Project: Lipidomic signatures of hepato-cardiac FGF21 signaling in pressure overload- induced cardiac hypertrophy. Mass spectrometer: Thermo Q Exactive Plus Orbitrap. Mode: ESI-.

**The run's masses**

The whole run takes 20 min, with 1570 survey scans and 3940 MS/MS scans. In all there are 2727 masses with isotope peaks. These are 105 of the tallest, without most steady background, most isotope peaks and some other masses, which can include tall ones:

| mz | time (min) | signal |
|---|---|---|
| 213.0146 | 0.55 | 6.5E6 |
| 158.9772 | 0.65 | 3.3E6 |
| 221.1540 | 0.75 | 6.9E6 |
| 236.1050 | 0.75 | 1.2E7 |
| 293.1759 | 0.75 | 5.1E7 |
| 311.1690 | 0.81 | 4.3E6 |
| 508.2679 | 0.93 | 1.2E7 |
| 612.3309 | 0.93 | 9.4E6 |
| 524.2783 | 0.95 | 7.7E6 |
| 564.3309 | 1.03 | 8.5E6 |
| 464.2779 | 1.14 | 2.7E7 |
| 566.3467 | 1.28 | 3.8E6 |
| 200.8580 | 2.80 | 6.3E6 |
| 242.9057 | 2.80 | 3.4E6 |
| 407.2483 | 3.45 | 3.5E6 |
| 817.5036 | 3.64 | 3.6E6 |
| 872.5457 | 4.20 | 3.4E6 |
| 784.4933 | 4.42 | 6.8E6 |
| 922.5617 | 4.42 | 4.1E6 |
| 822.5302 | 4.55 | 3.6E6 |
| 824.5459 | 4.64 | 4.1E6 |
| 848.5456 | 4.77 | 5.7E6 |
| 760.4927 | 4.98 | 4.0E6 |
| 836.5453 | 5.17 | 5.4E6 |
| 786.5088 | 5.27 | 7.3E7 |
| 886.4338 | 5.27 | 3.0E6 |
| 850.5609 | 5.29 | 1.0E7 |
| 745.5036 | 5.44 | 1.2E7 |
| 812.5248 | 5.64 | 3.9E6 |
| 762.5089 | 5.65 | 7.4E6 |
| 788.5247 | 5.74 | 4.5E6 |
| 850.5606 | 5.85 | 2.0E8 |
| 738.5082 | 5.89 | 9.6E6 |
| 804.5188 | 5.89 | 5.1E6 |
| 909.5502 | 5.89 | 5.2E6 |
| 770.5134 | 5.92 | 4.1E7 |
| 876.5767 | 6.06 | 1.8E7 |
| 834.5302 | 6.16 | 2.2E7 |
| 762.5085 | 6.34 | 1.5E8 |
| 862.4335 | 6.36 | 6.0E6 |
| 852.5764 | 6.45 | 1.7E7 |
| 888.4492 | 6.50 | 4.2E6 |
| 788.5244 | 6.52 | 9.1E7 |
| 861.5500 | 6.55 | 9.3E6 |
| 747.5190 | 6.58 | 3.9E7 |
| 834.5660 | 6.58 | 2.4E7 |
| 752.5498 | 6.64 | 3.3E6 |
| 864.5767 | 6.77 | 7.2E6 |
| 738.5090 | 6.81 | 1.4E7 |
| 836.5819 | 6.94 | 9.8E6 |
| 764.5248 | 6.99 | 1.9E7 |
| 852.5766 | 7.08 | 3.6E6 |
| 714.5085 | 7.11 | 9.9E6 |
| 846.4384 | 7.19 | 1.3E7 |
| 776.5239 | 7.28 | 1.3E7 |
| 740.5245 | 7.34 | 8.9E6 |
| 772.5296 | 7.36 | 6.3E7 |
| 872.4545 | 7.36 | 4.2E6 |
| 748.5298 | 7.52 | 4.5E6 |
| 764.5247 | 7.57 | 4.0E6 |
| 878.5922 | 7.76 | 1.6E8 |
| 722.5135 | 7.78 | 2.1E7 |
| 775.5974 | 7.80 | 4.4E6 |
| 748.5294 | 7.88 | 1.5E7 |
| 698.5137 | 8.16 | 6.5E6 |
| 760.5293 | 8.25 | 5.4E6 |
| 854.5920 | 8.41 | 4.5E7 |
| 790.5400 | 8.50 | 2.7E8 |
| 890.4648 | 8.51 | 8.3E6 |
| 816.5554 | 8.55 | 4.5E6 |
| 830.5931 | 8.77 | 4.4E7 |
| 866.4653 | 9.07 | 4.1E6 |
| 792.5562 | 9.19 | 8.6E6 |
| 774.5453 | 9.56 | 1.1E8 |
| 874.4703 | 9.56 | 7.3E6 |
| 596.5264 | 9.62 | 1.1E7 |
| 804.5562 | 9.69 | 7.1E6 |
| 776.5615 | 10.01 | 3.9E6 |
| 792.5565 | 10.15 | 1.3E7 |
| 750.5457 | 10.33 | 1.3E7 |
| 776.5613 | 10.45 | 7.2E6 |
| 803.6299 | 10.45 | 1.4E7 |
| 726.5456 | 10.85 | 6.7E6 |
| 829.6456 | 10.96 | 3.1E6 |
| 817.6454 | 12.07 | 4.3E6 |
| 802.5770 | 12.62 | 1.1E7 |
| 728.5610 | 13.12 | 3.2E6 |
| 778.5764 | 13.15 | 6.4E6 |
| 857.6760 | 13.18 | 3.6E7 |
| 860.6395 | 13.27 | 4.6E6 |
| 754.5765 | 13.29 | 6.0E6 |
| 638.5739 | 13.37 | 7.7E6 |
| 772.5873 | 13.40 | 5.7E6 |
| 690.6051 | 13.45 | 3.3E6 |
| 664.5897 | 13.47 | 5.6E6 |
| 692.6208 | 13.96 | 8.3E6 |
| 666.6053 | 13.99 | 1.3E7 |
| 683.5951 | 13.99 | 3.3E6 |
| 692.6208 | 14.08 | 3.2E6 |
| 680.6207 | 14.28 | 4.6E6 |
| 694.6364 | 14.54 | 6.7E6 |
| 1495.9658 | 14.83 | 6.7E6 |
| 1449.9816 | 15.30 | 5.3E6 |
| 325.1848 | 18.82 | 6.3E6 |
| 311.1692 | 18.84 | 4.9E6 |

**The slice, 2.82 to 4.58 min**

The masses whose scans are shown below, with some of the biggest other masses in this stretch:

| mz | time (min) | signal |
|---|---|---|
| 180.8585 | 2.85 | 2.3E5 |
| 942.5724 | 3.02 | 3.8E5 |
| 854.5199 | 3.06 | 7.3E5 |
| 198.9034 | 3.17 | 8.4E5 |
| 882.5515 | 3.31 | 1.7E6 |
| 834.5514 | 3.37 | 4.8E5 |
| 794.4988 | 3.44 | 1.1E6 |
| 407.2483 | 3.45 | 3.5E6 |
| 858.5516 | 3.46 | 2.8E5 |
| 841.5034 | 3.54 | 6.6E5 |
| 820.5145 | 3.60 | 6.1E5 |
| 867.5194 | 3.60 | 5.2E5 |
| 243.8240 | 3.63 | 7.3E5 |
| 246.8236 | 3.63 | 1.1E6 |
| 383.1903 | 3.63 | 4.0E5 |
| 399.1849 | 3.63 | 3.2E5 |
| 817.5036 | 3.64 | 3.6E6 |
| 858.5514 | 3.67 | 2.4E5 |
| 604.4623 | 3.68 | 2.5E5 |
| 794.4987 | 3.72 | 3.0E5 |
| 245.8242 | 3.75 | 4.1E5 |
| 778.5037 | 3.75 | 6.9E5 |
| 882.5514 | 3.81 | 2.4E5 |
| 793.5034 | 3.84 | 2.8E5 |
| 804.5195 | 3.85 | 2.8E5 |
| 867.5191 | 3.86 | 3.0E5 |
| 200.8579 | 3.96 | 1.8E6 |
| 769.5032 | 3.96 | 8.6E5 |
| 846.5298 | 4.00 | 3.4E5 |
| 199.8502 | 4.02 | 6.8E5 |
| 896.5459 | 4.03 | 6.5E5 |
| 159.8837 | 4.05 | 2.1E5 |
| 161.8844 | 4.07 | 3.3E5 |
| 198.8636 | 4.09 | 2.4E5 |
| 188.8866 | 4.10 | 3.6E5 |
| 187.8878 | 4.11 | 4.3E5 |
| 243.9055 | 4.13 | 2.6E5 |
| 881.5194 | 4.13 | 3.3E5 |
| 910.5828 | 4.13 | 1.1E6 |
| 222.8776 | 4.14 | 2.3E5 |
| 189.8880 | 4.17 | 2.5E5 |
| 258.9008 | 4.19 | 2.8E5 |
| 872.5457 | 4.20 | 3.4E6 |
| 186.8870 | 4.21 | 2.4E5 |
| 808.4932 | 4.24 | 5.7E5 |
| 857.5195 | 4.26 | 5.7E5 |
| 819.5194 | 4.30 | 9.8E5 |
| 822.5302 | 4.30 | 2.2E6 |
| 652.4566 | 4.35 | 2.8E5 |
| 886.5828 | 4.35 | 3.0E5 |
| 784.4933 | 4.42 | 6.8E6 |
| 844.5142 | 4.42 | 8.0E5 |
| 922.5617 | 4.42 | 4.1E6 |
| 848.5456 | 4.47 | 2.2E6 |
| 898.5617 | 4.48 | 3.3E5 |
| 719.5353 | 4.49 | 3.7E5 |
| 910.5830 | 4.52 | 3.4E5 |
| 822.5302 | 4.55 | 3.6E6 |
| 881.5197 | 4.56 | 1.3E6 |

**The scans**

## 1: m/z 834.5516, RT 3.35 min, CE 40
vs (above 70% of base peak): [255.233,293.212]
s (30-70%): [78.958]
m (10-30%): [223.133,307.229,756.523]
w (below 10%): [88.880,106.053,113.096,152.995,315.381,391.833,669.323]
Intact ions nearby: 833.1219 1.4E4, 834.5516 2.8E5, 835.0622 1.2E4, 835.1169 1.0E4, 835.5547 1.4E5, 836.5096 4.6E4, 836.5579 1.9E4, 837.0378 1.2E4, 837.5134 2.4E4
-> Likely the lipid PC 34:2;O2 (C42H80NO10P, [M+HCOO]-). Estimated probability 0.86.
Peaks: 113.096 C7H13O-; 223.133 C13H19O3-; 255.233 C16H31O2-; 293.212 C18H29O3-; 307.229 C19H31O3-

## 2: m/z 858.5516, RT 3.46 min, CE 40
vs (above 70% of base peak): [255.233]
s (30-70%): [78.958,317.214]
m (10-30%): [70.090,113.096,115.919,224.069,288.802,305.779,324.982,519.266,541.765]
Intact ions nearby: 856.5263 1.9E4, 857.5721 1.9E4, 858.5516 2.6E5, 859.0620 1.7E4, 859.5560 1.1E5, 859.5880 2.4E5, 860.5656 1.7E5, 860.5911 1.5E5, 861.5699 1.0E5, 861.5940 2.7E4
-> Likely formula C43H78NO10P ([M+CH3COO]-, ion C45H81NO12P-).

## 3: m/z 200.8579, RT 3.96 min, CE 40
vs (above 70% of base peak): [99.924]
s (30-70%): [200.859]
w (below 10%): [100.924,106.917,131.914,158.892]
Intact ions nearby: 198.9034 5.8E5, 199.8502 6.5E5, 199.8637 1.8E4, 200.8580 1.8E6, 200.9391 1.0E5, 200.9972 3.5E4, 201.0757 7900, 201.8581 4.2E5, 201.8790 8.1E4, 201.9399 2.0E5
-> Reads as inorganic or metal-containing ion. Estimated probability 0.80.

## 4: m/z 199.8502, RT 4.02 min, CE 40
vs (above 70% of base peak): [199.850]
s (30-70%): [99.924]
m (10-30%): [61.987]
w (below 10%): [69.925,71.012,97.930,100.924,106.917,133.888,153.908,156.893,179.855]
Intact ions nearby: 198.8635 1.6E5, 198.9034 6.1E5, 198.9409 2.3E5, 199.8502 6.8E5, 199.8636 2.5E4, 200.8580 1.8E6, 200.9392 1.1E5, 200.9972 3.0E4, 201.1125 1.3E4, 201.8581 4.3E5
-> Reads as inorganic or metal-containing ion. Estimated probability 0.80.

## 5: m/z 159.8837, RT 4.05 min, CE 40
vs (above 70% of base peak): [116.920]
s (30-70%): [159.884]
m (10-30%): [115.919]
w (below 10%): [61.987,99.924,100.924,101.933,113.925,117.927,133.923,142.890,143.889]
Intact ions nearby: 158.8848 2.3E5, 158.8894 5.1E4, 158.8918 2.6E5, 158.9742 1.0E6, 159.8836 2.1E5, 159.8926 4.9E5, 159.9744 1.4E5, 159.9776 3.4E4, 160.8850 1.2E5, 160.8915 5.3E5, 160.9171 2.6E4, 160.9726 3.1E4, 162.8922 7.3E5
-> Reads as inorganic or metal-containing ion. Estimated probability 0.80. The spectrum may be mixed.

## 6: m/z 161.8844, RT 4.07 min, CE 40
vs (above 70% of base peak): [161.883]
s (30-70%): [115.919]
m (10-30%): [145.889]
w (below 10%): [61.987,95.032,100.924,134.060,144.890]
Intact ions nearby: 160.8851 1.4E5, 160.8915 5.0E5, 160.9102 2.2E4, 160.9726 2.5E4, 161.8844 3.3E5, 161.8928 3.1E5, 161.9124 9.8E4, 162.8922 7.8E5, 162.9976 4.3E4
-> Reads as inorganic or metal-containing ion. Estimated probability 0.80. The spectrum may be mixed.

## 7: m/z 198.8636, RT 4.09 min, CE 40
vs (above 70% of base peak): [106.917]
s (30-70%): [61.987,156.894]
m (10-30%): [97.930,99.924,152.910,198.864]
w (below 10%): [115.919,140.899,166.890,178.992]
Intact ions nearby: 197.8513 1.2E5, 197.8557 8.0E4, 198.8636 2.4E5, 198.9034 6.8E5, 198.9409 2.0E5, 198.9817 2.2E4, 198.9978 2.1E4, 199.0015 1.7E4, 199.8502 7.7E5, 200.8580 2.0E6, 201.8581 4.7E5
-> Reads as inorganic or metal-containing ion. Estimated probability 0.80. The spectrum may be mixed.

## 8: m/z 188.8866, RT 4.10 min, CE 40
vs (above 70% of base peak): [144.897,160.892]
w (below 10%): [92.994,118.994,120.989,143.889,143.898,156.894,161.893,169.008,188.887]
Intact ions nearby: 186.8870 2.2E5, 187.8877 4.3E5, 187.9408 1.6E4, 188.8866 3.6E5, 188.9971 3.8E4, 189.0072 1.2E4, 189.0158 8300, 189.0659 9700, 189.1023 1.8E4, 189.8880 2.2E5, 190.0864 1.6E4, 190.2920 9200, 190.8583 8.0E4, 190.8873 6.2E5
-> Reads as inorganic or metal-containing ion. Estimated probability 0.80.

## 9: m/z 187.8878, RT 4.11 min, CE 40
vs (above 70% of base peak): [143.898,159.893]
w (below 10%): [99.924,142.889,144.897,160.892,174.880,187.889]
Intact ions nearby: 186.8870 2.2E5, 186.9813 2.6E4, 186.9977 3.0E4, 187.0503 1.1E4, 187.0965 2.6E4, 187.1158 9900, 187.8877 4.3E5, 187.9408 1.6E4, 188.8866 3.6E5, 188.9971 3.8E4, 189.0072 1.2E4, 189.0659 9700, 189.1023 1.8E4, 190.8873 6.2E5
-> Reads as inorganic or metal-containing ion. Estimated probability 0.80.

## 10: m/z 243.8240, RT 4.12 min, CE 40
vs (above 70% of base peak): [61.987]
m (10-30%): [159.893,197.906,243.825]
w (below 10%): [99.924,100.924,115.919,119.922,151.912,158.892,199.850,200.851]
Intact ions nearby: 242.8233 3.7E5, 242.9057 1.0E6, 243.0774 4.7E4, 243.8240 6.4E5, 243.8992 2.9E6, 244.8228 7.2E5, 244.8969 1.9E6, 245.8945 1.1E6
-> Reads as inorganic or metal-containing ion. Estimated probability 0.80. The spectrum may be mixed.

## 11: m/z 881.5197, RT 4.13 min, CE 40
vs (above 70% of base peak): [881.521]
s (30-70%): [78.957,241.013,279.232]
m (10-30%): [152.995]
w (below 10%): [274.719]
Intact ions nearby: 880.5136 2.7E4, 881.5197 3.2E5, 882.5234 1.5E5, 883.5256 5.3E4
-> The ion is C47H78O13P-.

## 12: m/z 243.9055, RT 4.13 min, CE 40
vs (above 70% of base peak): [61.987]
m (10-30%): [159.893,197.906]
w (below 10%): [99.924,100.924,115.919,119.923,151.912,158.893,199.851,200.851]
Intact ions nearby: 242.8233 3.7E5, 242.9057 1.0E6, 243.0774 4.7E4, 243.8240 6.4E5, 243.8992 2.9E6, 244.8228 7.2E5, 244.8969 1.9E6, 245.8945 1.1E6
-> Reads as inorganic or metal-containing ion. Estimated probability 0.80. The spectrum may be mixed.

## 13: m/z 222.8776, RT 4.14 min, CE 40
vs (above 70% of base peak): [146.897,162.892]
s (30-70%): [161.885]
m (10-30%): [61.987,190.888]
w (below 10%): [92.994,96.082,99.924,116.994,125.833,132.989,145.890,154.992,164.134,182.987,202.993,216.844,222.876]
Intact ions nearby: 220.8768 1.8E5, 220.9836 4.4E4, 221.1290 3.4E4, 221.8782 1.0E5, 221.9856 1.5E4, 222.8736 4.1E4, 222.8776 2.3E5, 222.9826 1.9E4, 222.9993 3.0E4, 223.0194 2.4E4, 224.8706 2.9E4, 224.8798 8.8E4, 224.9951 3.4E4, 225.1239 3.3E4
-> Reads as inorganic or metal-containing ion. Estimated probability 0.80.

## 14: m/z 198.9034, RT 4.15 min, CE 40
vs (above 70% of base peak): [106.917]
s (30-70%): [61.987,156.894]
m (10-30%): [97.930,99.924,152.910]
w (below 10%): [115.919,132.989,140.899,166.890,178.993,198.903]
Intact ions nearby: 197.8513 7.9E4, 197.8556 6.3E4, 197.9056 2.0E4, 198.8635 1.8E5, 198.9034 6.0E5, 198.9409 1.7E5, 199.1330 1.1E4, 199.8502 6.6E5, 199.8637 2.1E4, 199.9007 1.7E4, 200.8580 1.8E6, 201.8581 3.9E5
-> Reads as inorganic or metal-containing ion. Estimated probability 0.80.

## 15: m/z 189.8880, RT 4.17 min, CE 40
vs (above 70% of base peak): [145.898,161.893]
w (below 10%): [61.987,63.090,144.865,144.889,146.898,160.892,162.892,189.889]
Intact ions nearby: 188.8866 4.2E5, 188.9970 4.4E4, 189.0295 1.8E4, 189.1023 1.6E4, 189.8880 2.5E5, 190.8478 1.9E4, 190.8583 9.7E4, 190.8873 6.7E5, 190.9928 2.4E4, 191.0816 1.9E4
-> Reads as inorganic or metal-containing ion. Estimated probability 0.80.

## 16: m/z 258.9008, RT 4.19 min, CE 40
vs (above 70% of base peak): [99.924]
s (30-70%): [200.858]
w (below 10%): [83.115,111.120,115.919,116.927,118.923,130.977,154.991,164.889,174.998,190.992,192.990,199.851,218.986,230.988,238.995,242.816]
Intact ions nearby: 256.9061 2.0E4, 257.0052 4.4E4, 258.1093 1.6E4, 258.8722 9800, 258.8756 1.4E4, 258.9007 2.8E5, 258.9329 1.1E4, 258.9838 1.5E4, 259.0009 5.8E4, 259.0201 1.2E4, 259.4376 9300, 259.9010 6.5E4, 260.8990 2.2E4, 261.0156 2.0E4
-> Reads as inorganic or metal-containing ion. Estimated probability 0.80.

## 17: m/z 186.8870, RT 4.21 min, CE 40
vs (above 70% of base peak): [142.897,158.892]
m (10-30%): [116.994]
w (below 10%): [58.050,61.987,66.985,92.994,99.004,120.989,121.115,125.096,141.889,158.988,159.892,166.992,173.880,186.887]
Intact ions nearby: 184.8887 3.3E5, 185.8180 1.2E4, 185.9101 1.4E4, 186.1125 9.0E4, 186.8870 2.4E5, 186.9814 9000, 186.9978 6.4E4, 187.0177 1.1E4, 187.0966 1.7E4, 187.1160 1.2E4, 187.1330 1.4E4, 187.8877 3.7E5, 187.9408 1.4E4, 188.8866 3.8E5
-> Reads as inorganic or metal-containing ion. Estimated probability 0.80.

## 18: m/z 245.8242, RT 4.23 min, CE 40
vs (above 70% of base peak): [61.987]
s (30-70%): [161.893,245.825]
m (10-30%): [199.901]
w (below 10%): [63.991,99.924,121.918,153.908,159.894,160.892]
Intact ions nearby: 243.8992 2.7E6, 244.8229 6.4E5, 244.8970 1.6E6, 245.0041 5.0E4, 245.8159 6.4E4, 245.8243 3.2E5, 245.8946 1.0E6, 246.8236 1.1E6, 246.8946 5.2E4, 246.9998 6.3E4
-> Reads as inorganic or metal-containing ion. Estimated probability 0.80. The spectrum may be mixed.

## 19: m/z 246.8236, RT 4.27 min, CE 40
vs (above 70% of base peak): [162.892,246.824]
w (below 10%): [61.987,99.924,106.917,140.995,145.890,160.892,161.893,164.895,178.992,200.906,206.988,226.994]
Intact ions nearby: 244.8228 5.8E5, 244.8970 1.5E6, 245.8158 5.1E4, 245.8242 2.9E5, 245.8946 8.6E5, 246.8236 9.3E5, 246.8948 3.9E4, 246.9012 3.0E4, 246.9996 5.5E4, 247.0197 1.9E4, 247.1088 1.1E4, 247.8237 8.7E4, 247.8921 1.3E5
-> Reads as inorganic or metal-containing ion. Estimated probability 0.80.

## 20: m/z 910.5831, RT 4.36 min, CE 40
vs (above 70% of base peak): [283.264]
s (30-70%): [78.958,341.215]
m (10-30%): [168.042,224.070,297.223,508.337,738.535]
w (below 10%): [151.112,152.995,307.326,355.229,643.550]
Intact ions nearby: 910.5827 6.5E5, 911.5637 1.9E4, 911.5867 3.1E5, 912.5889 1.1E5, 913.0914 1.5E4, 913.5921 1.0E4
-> Likely the lipid PC 40:6;O2 (C48H84NO10P, [M+HCOO]-). Estimated probability 0.83.
Peaks: 152.995 C3H6O5P-; 168.042 C4H11NO4P-; 224.070 C7H15NO5P-; 283.264 C18H35O2-; 297.223 C21H29O-; 341.215 C25H27N-•; 643.550 C38H75O7-

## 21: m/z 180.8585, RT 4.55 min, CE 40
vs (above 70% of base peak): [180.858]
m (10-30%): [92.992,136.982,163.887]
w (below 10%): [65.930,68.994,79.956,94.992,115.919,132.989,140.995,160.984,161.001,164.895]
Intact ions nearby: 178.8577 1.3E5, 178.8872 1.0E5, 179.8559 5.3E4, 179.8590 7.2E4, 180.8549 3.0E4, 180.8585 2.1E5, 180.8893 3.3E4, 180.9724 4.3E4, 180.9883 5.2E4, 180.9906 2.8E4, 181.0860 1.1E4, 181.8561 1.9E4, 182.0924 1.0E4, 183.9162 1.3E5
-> Reads as inorganic or metal-containing ion. A better scan would help confirm this. Estimated probability 0.78.

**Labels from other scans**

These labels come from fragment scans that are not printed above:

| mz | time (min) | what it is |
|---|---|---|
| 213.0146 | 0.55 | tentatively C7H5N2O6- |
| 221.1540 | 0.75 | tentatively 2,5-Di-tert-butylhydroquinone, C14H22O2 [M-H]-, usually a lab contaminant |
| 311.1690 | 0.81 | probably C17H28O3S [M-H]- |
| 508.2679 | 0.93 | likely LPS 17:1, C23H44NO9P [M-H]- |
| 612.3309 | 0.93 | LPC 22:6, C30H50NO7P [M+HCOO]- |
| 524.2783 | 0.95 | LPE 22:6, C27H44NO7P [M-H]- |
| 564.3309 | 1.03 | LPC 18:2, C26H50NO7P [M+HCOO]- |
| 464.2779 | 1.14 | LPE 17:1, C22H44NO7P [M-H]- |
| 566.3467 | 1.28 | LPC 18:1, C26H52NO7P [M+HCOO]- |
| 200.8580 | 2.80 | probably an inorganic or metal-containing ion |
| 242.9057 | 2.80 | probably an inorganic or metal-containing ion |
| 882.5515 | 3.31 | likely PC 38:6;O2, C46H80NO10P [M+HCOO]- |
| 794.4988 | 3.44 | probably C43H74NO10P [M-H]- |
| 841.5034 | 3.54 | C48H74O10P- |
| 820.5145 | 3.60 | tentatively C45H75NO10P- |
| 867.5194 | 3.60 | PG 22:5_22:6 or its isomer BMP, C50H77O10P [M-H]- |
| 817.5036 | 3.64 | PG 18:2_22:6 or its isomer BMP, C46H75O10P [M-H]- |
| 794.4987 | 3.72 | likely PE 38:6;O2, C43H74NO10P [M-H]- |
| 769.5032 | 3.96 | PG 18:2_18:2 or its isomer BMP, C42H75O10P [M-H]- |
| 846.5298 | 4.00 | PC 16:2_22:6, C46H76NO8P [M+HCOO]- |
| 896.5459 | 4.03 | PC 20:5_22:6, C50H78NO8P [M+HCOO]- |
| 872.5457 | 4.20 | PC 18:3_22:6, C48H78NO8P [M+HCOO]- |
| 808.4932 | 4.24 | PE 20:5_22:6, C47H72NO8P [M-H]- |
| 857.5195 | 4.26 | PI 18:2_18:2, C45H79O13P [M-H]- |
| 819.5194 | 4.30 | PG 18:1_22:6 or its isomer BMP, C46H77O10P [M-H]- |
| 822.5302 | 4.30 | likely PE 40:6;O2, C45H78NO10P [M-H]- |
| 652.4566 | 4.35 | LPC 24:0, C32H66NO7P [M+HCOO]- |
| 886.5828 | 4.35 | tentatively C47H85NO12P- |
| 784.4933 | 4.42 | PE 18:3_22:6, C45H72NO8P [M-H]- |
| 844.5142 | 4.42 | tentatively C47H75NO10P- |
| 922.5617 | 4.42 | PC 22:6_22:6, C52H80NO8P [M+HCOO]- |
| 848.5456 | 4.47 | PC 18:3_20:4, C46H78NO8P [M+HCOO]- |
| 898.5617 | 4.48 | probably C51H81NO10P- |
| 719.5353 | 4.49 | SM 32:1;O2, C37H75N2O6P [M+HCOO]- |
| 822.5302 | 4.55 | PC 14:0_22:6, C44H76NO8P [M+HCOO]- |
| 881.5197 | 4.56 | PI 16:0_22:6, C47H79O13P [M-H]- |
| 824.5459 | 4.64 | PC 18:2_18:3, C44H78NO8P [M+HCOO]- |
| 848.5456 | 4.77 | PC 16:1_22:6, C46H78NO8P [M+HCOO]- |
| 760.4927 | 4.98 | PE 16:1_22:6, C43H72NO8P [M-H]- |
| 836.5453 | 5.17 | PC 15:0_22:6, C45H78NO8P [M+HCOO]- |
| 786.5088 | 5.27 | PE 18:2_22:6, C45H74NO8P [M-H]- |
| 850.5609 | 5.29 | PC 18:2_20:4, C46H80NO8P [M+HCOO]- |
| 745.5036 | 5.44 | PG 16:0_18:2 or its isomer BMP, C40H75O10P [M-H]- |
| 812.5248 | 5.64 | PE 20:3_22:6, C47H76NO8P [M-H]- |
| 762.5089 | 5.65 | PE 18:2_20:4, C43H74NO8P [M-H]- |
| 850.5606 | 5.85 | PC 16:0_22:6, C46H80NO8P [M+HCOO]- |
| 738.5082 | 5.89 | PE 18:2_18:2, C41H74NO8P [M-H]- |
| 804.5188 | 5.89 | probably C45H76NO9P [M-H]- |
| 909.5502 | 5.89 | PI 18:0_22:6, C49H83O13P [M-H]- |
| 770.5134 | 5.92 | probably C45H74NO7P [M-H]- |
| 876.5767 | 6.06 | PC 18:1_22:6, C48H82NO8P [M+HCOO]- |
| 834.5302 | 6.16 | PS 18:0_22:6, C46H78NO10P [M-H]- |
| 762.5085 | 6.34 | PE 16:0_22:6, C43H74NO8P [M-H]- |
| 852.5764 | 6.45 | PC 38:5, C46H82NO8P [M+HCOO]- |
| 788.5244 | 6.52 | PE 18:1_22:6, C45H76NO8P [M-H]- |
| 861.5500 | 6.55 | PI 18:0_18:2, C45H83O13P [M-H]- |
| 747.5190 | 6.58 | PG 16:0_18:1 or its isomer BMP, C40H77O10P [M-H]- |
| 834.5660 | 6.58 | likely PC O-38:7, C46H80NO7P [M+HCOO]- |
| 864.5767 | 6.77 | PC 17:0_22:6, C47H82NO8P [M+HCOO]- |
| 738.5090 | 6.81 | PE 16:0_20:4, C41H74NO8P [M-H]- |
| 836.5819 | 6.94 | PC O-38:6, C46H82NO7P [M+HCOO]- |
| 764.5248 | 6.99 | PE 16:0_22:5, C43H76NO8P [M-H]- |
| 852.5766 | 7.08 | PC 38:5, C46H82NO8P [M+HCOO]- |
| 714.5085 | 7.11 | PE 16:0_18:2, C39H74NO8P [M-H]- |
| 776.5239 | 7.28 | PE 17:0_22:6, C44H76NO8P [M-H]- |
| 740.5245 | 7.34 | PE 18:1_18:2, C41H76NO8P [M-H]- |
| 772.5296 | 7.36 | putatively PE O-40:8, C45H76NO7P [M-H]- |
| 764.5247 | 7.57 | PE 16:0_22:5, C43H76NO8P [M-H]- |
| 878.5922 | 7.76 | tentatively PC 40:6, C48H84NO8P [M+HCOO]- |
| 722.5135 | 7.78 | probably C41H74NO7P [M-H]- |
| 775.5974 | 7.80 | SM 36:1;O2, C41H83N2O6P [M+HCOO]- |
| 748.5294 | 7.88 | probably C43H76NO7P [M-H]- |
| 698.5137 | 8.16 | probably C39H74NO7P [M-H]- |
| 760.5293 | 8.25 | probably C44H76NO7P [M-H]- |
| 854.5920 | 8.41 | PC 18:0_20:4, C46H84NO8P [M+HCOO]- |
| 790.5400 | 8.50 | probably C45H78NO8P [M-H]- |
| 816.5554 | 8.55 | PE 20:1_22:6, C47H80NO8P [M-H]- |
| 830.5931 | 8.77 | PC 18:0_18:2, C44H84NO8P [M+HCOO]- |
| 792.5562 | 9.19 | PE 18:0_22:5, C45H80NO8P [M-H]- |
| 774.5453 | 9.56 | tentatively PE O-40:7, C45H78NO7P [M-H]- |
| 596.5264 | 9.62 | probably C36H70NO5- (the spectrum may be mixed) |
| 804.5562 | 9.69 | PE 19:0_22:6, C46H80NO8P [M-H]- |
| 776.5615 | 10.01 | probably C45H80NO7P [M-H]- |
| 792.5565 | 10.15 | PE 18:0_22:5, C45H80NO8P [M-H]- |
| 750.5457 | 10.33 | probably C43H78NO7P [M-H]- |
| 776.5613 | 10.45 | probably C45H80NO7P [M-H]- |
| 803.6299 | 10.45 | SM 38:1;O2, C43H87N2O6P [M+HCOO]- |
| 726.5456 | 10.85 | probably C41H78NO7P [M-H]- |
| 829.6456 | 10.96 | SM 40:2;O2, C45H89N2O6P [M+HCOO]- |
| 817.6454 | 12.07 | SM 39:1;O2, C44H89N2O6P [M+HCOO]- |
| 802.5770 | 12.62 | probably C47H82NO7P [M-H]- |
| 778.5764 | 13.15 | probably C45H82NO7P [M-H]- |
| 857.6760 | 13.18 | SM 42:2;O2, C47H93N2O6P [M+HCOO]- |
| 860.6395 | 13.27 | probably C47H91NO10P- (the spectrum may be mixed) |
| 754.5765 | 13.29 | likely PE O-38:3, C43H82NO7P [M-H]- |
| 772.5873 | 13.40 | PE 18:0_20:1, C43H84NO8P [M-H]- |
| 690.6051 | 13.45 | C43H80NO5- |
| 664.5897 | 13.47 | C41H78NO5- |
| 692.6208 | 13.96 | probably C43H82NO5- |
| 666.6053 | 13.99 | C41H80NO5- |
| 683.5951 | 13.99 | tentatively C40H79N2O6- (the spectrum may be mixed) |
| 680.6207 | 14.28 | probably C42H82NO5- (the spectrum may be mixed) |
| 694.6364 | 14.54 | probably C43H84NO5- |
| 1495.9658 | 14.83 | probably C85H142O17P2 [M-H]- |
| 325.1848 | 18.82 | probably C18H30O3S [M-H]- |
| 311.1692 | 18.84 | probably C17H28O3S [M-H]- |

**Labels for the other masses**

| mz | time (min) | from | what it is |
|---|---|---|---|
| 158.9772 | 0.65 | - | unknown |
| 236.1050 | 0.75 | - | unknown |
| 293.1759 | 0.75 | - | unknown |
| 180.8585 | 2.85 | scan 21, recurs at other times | probably an inorganic or metal-containing ion (perhaps background, or a peak's tail) |
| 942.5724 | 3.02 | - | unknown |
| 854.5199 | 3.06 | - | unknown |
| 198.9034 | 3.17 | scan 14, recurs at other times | probably an inorganic or metal-containing ion (perhaps background, or a peak's tail) |
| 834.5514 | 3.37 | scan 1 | likely PC 34:2;O2, C42H80NO10P [M+HCOO]- |
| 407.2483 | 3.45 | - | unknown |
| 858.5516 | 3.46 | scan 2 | probably C43H78NO10P [M+CH3COO]- |
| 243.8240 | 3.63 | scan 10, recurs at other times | probably an inorganic or metal-containing ion (perhaps background, or a peak's tail) |
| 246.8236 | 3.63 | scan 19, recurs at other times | probably an inorganic or metal-containing ion (perhaps background, or a peak's tail) |
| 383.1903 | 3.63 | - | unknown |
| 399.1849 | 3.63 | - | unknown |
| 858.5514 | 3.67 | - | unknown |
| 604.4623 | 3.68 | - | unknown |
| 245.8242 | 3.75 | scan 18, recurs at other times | probably an inorganic or metal-containing ion (perhaps background, or a peak's tail) |
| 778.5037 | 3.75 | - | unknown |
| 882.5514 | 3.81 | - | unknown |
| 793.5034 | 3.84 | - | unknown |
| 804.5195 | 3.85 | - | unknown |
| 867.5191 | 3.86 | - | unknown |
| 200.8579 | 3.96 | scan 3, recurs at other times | probably an inorganic or metal-containing ion (perhaps background, or a peak's tail) |
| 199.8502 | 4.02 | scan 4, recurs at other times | probably an inorganic or metal-containing ion (perhaps background, or a peak's tail) |
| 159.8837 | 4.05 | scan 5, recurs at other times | probably an inorganic or metal-containing ion (perhaps background, or a peak's tail) |
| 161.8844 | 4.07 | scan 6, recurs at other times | probably an inorganic or metal-containing ion (perhaps background, or a peak's tail) |
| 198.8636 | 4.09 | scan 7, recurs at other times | probably an inorganic or metal-containing ion (perhaps background, or a peak's tail) |
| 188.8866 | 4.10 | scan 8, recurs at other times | probably an inorganic or metal-containing ion (perhaps background, or a peak's tail) |
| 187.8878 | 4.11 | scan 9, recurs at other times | probably an inorganic or metal-containing ion (perhaps background, or a peak's tail) |
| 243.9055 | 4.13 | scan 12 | probably an inorganic or metal-containing ion |
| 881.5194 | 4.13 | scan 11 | probably C47H78O13P- |
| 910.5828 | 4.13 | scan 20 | likely PC 40:6;O2, C48H84NO10P [M+HCOO]- |
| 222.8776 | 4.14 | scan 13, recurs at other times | probably an inorganic or metal-containing ion (perhaps background, or a peak's tail) |
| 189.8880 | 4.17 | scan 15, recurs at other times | probably an inorganic or metal-containing ion (perhaps background, or a peak's tail) |
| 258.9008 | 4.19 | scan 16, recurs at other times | probably an inorganic or metal-containing ion (perhaps background, or a peak's tail) |
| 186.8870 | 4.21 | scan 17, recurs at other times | probably an inorganic or metal-containing ion (perhaps background, or a peak's tail) |
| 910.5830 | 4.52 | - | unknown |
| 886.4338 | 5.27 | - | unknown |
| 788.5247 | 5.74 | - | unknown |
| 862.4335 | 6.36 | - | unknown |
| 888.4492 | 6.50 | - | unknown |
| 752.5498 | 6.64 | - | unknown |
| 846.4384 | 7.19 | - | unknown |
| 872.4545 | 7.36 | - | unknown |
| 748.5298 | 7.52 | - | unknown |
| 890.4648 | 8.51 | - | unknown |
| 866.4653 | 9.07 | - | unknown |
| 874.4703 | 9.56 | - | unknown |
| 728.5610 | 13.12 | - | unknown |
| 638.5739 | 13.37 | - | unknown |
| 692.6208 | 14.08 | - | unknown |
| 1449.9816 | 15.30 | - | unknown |